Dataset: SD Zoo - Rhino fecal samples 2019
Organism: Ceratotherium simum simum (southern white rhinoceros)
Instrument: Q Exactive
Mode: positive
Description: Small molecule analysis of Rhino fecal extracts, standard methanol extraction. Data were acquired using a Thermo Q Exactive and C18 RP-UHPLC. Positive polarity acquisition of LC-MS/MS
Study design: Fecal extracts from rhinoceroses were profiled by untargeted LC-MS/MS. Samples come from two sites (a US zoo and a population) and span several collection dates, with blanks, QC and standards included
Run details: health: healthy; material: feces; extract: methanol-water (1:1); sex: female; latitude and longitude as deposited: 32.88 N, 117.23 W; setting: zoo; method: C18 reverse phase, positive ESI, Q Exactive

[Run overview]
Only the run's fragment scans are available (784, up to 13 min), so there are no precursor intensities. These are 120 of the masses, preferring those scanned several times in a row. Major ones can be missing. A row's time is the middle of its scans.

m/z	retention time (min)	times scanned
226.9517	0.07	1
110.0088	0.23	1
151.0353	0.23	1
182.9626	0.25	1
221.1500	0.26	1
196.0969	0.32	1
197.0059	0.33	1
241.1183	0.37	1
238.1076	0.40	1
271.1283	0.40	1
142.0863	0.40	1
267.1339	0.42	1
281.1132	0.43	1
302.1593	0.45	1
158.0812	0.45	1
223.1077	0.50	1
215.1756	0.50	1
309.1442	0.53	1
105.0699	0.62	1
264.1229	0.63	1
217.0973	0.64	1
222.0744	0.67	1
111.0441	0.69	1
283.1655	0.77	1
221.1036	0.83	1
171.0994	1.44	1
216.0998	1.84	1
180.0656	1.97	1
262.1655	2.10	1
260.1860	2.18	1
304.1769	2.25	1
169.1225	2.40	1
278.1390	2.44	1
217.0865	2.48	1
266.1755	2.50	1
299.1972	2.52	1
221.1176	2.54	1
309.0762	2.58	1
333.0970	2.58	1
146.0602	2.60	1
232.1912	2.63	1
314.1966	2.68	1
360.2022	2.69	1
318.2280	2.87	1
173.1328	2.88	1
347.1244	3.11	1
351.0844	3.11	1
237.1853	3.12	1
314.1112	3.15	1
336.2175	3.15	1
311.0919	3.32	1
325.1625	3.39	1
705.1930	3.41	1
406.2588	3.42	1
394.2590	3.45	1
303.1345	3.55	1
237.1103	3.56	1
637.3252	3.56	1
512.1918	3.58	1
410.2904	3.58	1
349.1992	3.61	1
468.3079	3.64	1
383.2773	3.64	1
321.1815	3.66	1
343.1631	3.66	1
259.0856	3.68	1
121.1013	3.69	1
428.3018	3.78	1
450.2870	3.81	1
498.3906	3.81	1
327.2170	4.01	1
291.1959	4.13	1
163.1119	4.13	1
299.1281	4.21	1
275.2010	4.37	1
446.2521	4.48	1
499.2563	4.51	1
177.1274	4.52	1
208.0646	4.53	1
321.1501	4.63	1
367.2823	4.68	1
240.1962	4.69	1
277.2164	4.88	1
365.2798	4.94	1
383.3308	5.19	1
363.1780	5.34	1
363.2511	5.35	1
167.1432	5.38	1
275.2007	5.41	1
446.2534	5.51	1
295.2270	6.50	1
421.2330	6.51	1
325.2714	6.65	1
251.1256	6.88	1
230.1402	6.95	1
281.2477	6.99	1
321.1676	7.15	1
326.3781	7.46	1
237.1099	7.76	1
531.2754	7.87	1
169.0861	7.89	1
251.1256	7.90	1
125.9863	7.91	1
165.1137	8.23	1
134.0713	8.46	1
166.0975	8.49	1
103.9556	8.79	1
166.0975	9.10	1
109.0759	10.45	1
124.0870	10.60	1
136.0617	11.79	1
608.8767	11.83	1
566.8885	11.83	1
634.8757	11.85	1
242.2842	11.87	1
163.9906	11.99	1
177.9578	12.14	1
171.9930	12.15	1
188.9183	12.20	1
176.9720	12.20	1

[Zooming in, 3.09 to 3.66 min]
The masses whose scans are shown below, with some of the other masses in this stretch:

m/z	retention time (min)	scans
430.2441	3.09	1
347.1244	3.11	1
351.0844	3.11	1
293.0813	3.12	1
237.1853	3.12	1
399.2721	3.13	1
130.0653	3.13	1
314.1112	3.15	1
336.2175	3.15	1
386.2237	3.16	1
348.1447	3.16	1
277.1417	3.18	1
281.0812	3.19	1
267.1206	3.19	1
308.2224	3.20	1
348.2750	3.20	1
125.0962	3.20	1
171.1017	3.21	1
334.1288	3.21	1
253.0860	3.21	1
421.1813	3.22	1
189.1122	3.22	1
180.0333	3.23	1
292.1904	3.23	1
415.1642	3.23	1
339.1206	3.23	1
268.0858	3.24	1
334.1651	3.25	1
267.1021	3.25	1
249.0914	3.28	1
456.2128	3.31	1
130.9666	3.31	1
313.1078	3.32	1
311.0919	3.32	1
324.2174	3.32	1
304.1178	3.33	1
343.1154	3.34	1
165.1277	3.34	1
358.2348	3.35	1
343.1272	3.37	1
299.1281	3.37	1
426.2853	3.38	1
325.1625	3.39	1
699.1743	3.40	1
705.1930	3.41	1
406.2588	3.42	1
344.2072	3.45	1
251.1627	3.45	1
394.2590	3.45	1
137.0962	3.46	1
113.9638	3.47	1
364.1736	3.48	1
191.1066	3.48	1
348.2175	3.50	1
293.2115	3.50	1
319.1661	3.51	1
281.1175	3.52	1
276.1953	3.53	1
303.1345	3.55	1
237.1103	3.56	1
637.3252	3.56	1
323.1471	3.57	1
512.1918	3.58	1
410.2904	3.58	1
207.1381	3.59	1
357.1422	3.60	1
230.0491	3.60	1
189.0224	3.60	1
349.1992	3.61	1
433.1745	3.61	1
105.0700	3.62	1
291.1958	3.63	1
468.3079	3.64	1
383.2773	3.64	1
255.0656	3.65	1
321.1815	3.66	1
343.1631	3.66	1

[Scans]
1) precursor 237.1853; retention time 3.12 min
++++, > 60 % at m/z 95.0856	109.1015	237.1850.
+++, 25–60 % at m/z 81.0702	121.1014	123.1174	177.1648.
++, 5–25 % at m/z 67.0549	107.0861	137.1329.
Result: C15H25O2+; most likely C15H24O2 as [M+H]+. No structure assigned. Confidence 0.84.
Annotated peaks: m/z 67.0549 C5H7+ | m/z 81.0702 C6H9+ | m/z 95.0856 C7H11+ | m/z 107.0861 C8H11+ | m/z 109.1015 C8H13+ | m/z 121.1014 C9H13+ | m/z 123.1174 C9H15+ | m/z 137.1329 C10H17+ | m/z 177.1648 C13H21+ loss of C2H4O2 | m/z 237.1850 precursor

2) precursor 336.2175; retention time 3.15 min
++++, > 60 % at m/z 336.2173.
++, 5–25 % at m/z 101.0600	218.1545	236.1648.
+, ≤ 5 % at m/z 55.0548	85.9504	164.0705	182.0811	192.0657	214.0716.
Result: Ion formula C19H30NO4+; adduct and structure open. Confidence 0.95.
Annotated peaks: m/z 55.0548 C4H7+ | m/z 101.0600 C5H9O2+ | m/z 164.0705 C9H10NO2+ | m/z 182.0811 C9H12NO3+ | m/z 192.0657 C10H10NO3+ | m/z 218.1545 C14H20NO+ | m/z 236.1648 C14H22NO2+ | m/z 336.2173 precursor

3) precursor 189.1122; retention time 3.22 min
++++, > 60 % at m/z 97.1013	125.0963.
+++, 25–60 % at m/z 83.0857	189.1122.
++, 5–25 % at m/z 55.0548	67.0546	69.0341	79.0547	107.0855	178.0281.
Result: C9H17O4+; most likely C9H16O4 as [M+H]+. No structure assigned. Confidence 0.94. Class: Fatty Acyls.
Annotated peaks: m/z 55.0548 C4H7+ | m/z 67.0546 C5H7+ | m/z 69.0341 C4H5O+ | m/z 79.0547 C6H7+ | m/z 83.0857 C6H11+ | m/z 97.1013 C7H13+ loss of C2H4O4 | m/z 107.0855 C8H11+ | m/z 125.0963 C8H13O+ loss of CH2O2 + H2O | m/z 189.1122 precursor
Structure candidates for C9H16O4 [M+H]+, most likely first: Azelaic acid, O=C(O)CCCCCCCC(=O)O 0.49 | 3-ethylheptanedioic acid, CCC(CCCC(=O)O)CC(=O)O 0.03 | 3,4-dimethylheptanedioic acid, CC(CCC(=O)O)C(C)CC(=O)O 0.03 | something else 0.45

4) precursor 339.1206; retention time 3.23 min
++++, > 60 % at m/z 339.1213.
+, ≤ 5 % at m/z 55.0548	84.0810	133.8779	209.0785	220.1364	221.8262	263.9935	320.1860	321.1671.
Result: Small ions: 84.0810 C5H10N+, 55.0548 C4H7+. No formula scored well. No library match.

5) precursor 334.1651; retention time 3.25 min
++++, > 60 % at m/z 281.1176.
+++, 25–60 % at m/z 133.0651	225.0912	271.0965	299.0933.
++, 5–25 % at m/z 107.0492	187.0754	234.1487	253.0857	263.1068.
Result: Ion formula C18H24NO5+; adduct and structure open. Confidence 0.99.
Annotated peaks: m/z 107.0492 C7H7O+ | m/z 133.0651 C9H9O+ | m/z 187.0754 C12H11O2+ | m/z 225.0912 C15H13O2+ | m/z 234.1487 C14H20NO2+ | m/z 253.0857 C16H13O3+ | m/z 263.1068 C18H15O2+ | m/z 271.0965 C16H15O4+ | m/z 281.1176 C18H17O3+ loss of 2 H2O + NH3

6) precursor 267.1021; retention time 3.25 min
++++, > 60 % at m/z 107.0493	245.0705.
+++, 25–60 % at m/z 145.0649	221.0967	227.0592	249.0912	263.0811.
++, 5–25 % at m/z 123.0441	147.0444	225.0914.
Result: Neutral losses: H2O to 249.0912, C2H2O to 225.0914, CH2O2 to 221.0967. Small ions: 123.0441 C7H7O2+, 107.0493 C7H7O+. No formula scored well. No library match.

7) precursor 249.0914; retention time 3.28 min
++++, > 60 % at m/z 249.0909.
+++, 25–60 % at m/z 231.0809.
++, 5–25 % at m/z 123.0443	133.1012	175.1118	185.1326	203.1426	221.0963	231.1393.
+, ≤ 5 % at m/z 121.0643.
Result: Ion formula C17H13O2+; adduct and structure open.

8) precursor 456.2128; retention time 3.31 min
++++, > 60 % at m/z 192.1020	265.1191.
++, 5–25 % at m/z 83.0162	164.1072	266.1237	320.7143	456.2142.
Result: Ion formula C24H30N3O6+; adduct and structure open. Confidence 0.96.
Annotated peaks: m/z 164.1072 C10H14NO+ | m/z 192.1020 C11H14NO2+ | m/z 265.1191 C13H17N2O4+ | m/z 456.2142 precursor

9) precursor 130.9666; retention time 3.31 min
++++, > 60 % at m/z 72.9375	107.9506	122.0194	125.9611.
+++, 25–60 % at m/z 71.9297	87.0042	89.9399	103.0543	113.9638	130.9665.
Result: Reads as iron adduct ion (FeC2H5NO2+). Confidence 0.97.

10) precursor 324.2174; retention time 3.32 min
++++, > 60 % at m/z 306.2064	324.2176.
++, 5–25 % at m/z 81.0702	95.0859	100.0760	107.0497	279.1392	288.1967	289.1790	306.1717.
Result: C18H30NO4+; most likely C18H29NO4 as [M+H]+. No structure assigned. Confidence 0.83.
Annotated peaks: m/z 81.0702 C6H9+ | m/z 95.0859 C7H11+ | m/z 100.0760 C5H10NO+ | m/z 107.0497 C7H7O+ | m/z 288.1967 C18H26NO2+ loss of 2 H2O | m/z 306.2064 C18H28NO3+ loss of H2O | m/z 324.2176 precursor

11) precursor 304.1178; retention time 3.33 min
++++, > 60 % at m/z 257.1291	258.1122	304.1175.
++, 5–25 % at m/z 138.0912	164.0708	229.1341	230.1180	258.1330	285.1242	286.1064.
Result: Neutral losses: H2O to 286.1064, CH2O2 to 258.1122, C2H2O3 to 230.1180. Small ions: 138.0912 C8H12NO+. No formula scored well. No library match.

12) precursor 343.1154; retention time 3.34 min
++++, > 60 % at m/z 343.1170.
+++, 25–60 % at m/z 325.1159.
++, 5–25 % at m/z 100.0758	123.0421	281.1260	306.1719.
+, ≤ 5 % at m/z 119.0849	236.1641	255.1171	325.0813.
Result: Tentative composition C17H20NaO6+. Another ion of the same compound would help confirm this.

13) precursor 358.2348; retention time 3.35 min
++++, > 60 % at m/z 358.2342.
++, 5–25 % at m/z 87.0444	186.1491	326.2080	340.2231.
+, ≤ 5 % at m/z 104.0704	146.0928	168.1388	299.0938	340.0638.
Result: Tentative composition C17H32N3O5+. This scan alone may not settle the call. Confidence 0.79.
Annotated peaks: m/z 87.0444 C4H7O2+ | m/z 104.0704 C4H10NO2+ | m/z 146.0928 C5H12N3O2+ | m/z 168.1388 C10H18NO+ | m/z 186.1491 C10H20NO2+ | m/z 326.2080 C16H28N3O4+ loss of CH4O | m/z 340.2231 C17H30N3O4+ loss of H2O | m/z 358.2342 precursor

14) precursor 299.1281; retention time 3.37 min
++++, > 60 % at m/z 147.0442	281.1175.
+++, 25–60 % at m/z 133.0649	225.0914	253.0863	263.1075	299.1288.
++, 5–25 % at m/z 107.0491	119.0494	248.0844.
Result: Likely Enterolactone, O=C1OCC(Cc2cccc(O)c2)C1Cc1cccc(O)c1 (C18H18O4, [M+H]+). Confidence 0.73.
Annotated peaks: m/z 107.0491 C7H7O+ (piece *Cc1cccc(O)c1) | m/z 119.0494 C8H7O+ | m/z 133.0649 C9H9O+ | m/z 147.0442 C9H7O2+ | m/z 225.0914 C15H13O2+ loss of C3H6O2 | m/z 248.0844 C17H12O2+• | m/z 253.0863 C16H13O3+ loss of C2H6O | m/z 263.1075 C18H15O2+ loss of 2 H2O | m/z 281.1175 C18H17O3+ loss of H2O | m/z 299.1288 precursor
Structure candidates for C18H18O4 [M+H]+, most likely first: Enterolactone, O=C1OCC(Cc2cccc(O)c2)C1Cc1cccc(O)c1 0.73 | something else 0.27

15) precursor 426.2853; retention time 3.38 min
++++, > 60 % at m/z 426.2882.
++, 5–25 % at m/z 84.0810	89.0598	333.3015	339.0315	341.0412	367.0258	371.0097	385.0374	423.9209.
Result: Tentative composition C23H40NO6+. This scan alone may not settle the call.

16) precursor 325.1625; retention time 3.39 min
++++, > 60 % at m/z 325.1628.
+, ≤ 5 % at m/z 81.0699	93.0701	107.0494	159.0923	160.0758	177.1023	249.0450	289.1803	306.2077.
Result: Tentative composition C15H26NaO6+. This scan alone may not settle the call. Confidence 0.78.
Annotated peaks: m/z 81.0699 C6H9+ | m/z 93.0701 C7H9+ | m/z 107.0494 C7H7O+ | m/z 325.1628 precursor

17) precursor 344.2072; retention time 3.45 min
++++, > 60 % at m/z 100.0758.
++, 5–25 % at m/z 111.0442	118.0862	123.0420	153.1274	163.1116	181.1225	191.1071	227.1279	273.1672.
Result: C17H30NO6+; most likely C17H29NO6 as [M+H]+. No structure assigned. Confidence 0.70.
Annotated peaks: m/z 100.0758 C5H10NO+ | m/z 111.0442 C6H7O2+ | m/z 118.0862 C5H12NO2+ | m/z 153.1274 C10H17O+ | m/z 163.1116 C11H15O+ | m/z 181.1225 C11H17O2+ | m/z 227.1279 C12H19O4+

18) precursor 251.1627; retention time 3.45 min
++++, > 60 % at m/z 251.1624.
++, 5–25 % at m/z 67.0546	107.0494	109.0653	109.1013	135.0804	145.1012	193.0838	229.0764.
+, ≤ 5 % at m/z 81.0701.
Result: Tentative composition C13H24NaO3+. This scan alone may not settle the call. Confidence 0.87.
Annotated peaks: m/z 67.0546 C5H7+ | m/z 81.0701 C6H9+ | m/z 107.0494 C7H7O+ | m/z 109.0653 C7H9O+ | m/z 109.1013 C8H13+ | m/z 135.0804 C9H11O+ | m/z 145.1012 C11H13+ | m/z 193.0838 C9H14NaO3+ loss of C4H10 | m/z 251.1624 precursor
Structure candidates for C13H24O3 [M+Na]+, most likely first: menthyl lactate, CC1CCC(C(C)C)C(OC(=O)C(C)O)C1 0.26 | CC1CCC(C(C)C)C2(C1)OCC(CO)O2 0.06 | 3-[(2E)-3,7-dimethylocta-2,6-dienoxy]propane-1,2-diol, CC(C)=CCCC(C)=CCOCC(O)CO 0.04 | something else 0.64

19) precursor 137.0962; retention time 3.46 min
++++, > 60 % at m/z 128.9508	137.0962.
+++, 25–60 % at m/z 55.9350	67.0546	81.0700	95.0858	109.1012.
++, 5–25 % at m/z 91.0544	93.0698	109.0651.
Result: Ion formula C9H13O+; adduct and structure open. Confidence 1.00.
Annotated peaks: m/z 67.0546 C5H7+ loss of C4H6O | m/z 81.0700 C6H9+ loss of C3H4O | m/z 91.0544 C7H7+ loss of C2H6O | m/z 93.0698 C7H9+ loss of C2H4O | m/z 95.0858 C7H11+ loss of C2H2O | m/z 109.0651 C7H9O+ loss of C2H4 | m/z 109.1012 C8H13+ loss of CO | m/z 137.0962 precursor

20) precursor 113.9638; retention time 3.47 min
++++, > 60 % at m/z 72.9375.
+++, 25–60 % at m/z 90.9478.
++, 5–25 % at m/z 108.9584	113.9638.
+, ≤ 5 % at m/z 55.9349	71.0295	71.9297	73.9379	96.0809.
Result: Reads as iron adduct ion (FeC2H4NO+). Confidence 0.97.

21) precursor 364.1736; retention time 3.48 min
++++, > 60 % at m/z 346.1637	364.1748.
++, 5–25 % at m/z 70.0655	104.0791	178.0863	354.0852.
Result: Ion formula C17H27NNaO6+; adduct and structure open. Confidence 0.90.
Annotated peaks: m/z 70.0655 C4H8N+ | m/z 178.0863 C10H12NO2+ | m/z 346.1637 C17H25NNaO5+ loss of H2O | m/z 364.1748 precursor

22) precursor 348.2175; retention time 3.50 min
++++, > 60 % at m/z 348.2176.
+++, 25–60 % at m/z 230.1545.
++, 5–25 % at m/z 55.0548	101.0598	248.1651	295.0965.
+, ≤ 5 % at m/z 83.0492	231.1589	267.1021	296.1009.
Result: Tentative composition C20H30NO4+. Confidence 0.89.
Annotated peaks: m/z 55.0548 C4H7+ | m/z 83.0492 C5H7O+ | m/z 101.0598 C5H9O2+ | m/z 230.1545 C15H20NO+ | m/z 248.1651 C15H22NO2+ | m/z 348.2176 precursor
Structure candidates for C20H30NO4 [M]+, most likely first: O=C(O)CCCCCCCC=Cc1cccc[n+]1CCCCC(=O)O (in silico) 0.13 | O=C(O)CCCCCCCC=Cc1ccc[n+](CCCCC(=O)O)c1 (in silico) 0.04 | something else 0.83

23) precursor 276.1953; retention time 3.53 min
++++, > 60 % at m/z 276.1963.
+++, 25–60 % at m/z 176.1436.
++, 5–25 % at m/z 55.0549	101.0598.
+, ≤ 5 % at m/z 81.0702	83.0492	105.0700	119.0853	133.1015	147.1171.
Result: Tentative composition C17H26NO2+. This scan alone may not settle the call. Confidence 0.75.
Annotated peaks: m/z 55.0549 C4H7+ | m/z 81.0702 C6H9+ | m/z 83.0492 C5H7O+ | m/z 101.0598 C5H9O2+ | m/z 105.0700 C8H9+ | m/z 119.0853 C9H11+ | m/z 133.1015 C10H13+ | m/z 147.1171 C11H15+ | m/z 176.1436 C12H18N+ | m/z 276.1963 precursor

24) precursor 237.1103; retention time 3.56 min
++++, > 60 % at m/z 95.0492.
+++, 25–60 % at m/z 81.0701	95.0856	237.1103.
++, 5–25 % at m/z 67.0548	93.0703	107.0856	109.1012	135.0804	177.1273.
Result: Tentative composition C11H18NaO4+. Confidence 0.52.
Annotated peaks: m/z 67.0548 C5H7+ | m/z 81.0701 C6H9+ | m/z 93.0703 C7H9+ | m/z 95.0492 C6H7O+ | m/z 95.0856 C7H11+ | m/z 107.0856 C8H11+ | m/z 109.1012 C8H13+ | m/z 135.0804 C9H11O+ | m/z 237.1103 precursor

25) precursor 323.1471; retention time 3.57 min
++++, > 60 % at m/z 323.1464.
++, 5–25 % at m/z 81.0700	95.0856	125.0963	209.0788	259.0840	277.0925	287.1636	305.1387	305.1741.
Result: Tentative composition C15H24NaO6+. This scan alone may not settle the call.

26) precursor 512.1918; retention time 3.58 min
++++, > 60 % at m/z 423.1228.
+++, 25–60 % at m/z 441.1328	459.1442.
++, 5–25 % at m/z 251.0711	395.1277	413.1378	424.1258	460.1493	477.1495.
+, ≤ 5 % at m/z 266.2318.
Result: Formula candidates: C27H30NO9+, score 0.85. Top candidate: [M+H]+ of C27H29NO9. If C27H30NO9+: fragment formulas: 459.1442 C27H23O7+, 441.1328 C27H21O6+, 423.1228 C27H19O5+, 413.1378 C26H21O5+, 395.1277 C26H19O4+, 251.0711 C16H11O3+. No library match.

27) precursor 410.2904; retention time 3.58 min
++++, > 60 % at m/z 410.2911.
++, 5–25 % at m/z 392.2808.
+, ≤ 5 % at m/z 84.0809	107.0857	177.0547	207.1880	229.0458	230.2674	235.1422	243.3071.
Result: Tentative composition C23H40NO5+. Confidence 0.87.
Annotated peaks: m/z 84.0809 C5H10N+ | m/z 107.0857 C8H11+ | m/z 177.0547 C10H9O3+ | m/z 392.2808 C23H38NO4+ loss of H2O | m/z 410.2911 precursor
Structure candidates for C23H39NO5 [M+H]+, most likely first: CCCCCCNC(=O)CC1OC2OC3(C)CCC4C(C)CCC(C1C)C24OO3 0.12 | CC(C)CCC(=O)C1(O)C(O)=C(C(CC(C)C)=NCCO)C(=O)C1CCC(C)C 0.05 | something else 0.83

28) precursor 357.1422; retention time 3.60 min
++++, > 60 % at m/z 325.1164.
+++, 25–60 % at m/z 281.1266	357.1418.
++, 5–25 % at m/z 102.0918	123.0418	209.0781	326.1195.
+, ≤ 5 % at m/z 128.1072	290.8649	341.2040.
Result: C17H22N2NaO5+; most likely C17H22N2O5 as [M+Na]+. No structure assigned. Confidence 0.78.
Annotated peaks: m/z 102.0918 C5H12NO+ | m/z 123.0418 C5H8NaO2+ | m/z 128.1072 C7H14NO+ | m/z 209.0781 C9H14NaO4+ | m/z 281.1266 C15H18N2NaO2+ loss of C2H4O3 | m/z 325.1164 C16H18N2NaO4+ loss of CH4O | m/z 357.1418 precursor

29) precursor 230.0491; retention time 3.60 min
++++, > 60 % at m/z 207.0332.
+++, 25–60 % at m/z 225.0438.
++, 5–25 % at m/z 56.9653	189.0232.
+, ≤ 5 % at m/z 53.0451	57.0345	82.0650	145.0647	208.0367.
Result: Likely siloxane background ion. Confidence 0.95.

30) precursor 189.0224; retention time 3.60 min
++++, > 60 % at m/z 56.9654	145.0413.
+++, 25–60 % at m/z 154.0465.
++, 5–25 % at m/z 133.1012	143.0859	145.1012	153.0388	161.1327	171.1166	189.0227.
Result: No formula scored well. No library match.

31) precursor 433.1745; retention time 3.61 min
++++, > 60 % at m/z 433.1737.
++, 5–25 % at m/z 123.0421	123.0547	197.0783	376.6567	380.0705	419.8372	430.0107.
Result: Tentative composition C23H26N2NaO5+. This scan alone may not settle the call. Confidence 0.79.
Annotated peaks: m/z 123.0421 C5H8NaO2+ | m/z 123.0547 C6H7N2O+ | m/z 197.0783 C8H14NaO4+ | m/z 433.1737 precursor

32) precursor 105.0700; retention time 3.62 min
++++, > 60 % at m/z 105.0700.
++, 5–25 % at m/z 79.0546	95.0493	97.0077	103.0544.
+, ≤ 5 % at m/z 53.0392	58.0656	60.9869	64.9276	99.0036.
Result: Ion formula C8H9+; adduct and structure open. This scan alone may not settle the call.

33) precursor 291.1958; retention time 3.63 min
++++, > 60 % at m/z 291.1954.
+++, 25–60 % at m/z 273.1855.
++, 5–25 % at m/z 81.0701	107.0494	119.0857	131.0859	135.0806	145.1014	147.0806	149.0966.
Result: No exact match. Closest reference: 8-[3-oxo-2-[(E)-pent-2-enyl]cyclopenten-1-yl]octanoic acid, CCC=CCC1=C(CCCCCCCC(=O)O)CCC1=O ([M+H]+ 293.2111), shifted by -2.0157 (-H2). So [M+H]+ of C18H26O3. Treat the relationship as a lead only.
Annotated peaks: m/z 81.0701 C6H9+ | m/z 107.0494 C7H7O+ | m/z 119.0857 C9H11+ | m/z 131.0859 C10H11+ | m/z 135.0806 C9H11O+ | m/z 145.1014 C11H13+ | m/z 147.0806 C10H11O+ | m/z 149.0966 C10H13O+ | m/z 273.1855 C18H25O2+ loss of H2O | m/z 291.1954 precursor

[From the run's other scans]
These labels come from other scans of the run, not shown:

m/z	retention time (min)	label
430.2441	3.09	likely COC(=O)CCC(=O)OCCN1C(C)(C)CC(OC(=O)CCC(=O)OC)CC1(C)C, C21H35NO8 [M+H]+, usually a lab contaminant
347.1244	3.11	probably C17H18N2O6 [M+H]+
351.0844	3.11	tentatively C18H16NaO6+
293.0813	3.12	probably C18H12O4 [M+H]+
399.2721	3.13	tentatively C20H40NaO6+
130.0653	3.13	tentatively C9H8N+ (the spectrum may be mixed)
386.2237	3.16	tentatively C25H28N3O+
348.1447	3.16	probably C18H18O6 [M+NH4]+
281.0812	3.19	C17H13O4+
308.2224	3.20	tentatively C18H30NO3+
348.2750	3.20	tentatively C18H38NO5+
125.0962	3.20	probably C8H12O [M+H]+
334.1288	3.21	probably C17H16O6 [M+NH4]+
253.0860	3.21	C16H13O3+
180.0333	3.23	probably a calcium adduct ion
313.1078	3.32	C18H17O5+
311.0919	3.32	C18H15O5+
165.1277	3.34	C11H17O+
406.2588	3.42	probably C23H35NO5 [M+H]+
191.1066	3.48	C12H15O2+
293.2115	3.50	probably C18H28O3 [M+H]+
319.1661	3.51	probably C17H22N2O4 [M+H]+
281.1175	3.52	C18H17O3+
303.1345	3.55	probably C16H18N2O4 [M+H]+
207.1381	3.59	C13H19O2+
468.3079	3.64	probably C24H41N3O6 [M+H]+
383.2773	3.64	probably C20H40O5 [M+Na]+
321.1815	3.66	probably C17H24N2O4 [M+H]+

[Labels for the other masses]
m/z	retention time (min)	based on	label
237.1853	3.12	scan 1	probably C15H24O2 [M+H]+
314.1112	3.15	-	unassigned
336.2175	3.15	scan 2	C19H30NO4+
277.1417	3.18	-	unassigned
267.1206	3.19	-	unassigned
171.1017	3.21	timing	probably [M+H-H2O]+ of the molecule that gives 189.1122 (C9H16O4)
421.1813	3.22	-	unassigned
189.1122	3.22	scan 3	probably C9H16O4 [M+H]+
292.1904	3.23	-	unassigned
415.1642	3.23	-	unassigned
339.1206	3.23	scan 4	unassigned
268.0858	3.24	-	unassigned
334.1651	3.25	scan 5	C18H24NO5+
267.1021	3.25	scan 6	unassigned
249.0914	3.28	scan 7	probably C17H13O2+
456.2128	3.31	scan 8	C24H30N3O6+
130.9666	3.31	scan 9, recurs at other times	probably an iron adduct ion (perhaps background, or a peak's tail)
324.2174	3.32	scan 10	probably C18H29NO4 [M+H]+
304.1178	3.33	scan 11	unassigned
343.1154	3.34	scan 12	tentatively C17H20NaO6+
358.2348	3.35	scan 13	tentatively C17H32N3O5+
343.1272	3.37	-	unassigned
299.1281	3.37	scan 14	likely Enterolactone, C18H18O4 [M+H]+
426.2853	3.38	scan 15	tentatively C23H40NO6+
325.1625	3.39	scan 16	tentatively C15H26NaO6+
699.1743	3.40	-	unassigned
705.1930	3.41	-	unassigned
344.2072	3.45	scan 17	probably C17H29NO6 [M+H]+
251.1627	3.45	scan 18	tentatively C13H24NaO3+
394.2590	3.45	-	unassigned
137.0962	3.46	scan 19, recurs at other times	C9H13O+ (perhaps background, or a peak's tail)
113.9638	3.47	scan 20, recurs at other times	probably an iron adduct ion (perhaps background, or a peak's tail)
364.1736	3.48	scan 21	C17H27NNaO6+
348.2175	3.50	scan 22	tentatively C20H30NO4+
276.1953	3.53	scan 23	tentatively C17H26NO2+
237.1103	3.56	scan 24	tentatively C11H18NaO4+
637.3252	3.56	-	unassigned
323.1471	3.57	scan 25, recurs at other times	tentatively C15H24NaO6+ (perhaps background, or a peak's tail)
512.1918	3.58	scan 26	unassigned
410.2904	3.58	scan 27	tentatively C23H40NO5+
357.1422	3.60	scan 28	probably C17H22N2O5 [M+Na]+
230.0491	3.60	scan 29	probably a siloxane background ion
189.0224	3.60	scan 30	unassigned
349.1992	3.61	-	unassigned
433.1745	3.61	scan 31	tentatively C23H26N2NaO5+
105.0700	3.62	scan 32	probably C8H9+
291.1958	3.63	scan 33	probably C18H26O3 [M+H]+
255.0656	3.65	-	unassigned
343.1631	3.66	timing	probably [M+Na]+ of the molecule that gives 321.1815 (C17H24N2O4)

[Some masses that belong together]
- At 3.22 min, 2 masses probably come from one molecule, C9H16O4: 189.1122 [M+H]+ and 171.1017 [M+H-H2O]+.
- At 3.66 min, 2 masses probably come from one molecule, C17H24N2O4: 321.1815 [M+H]+ and 343.1631 [M+Na]+.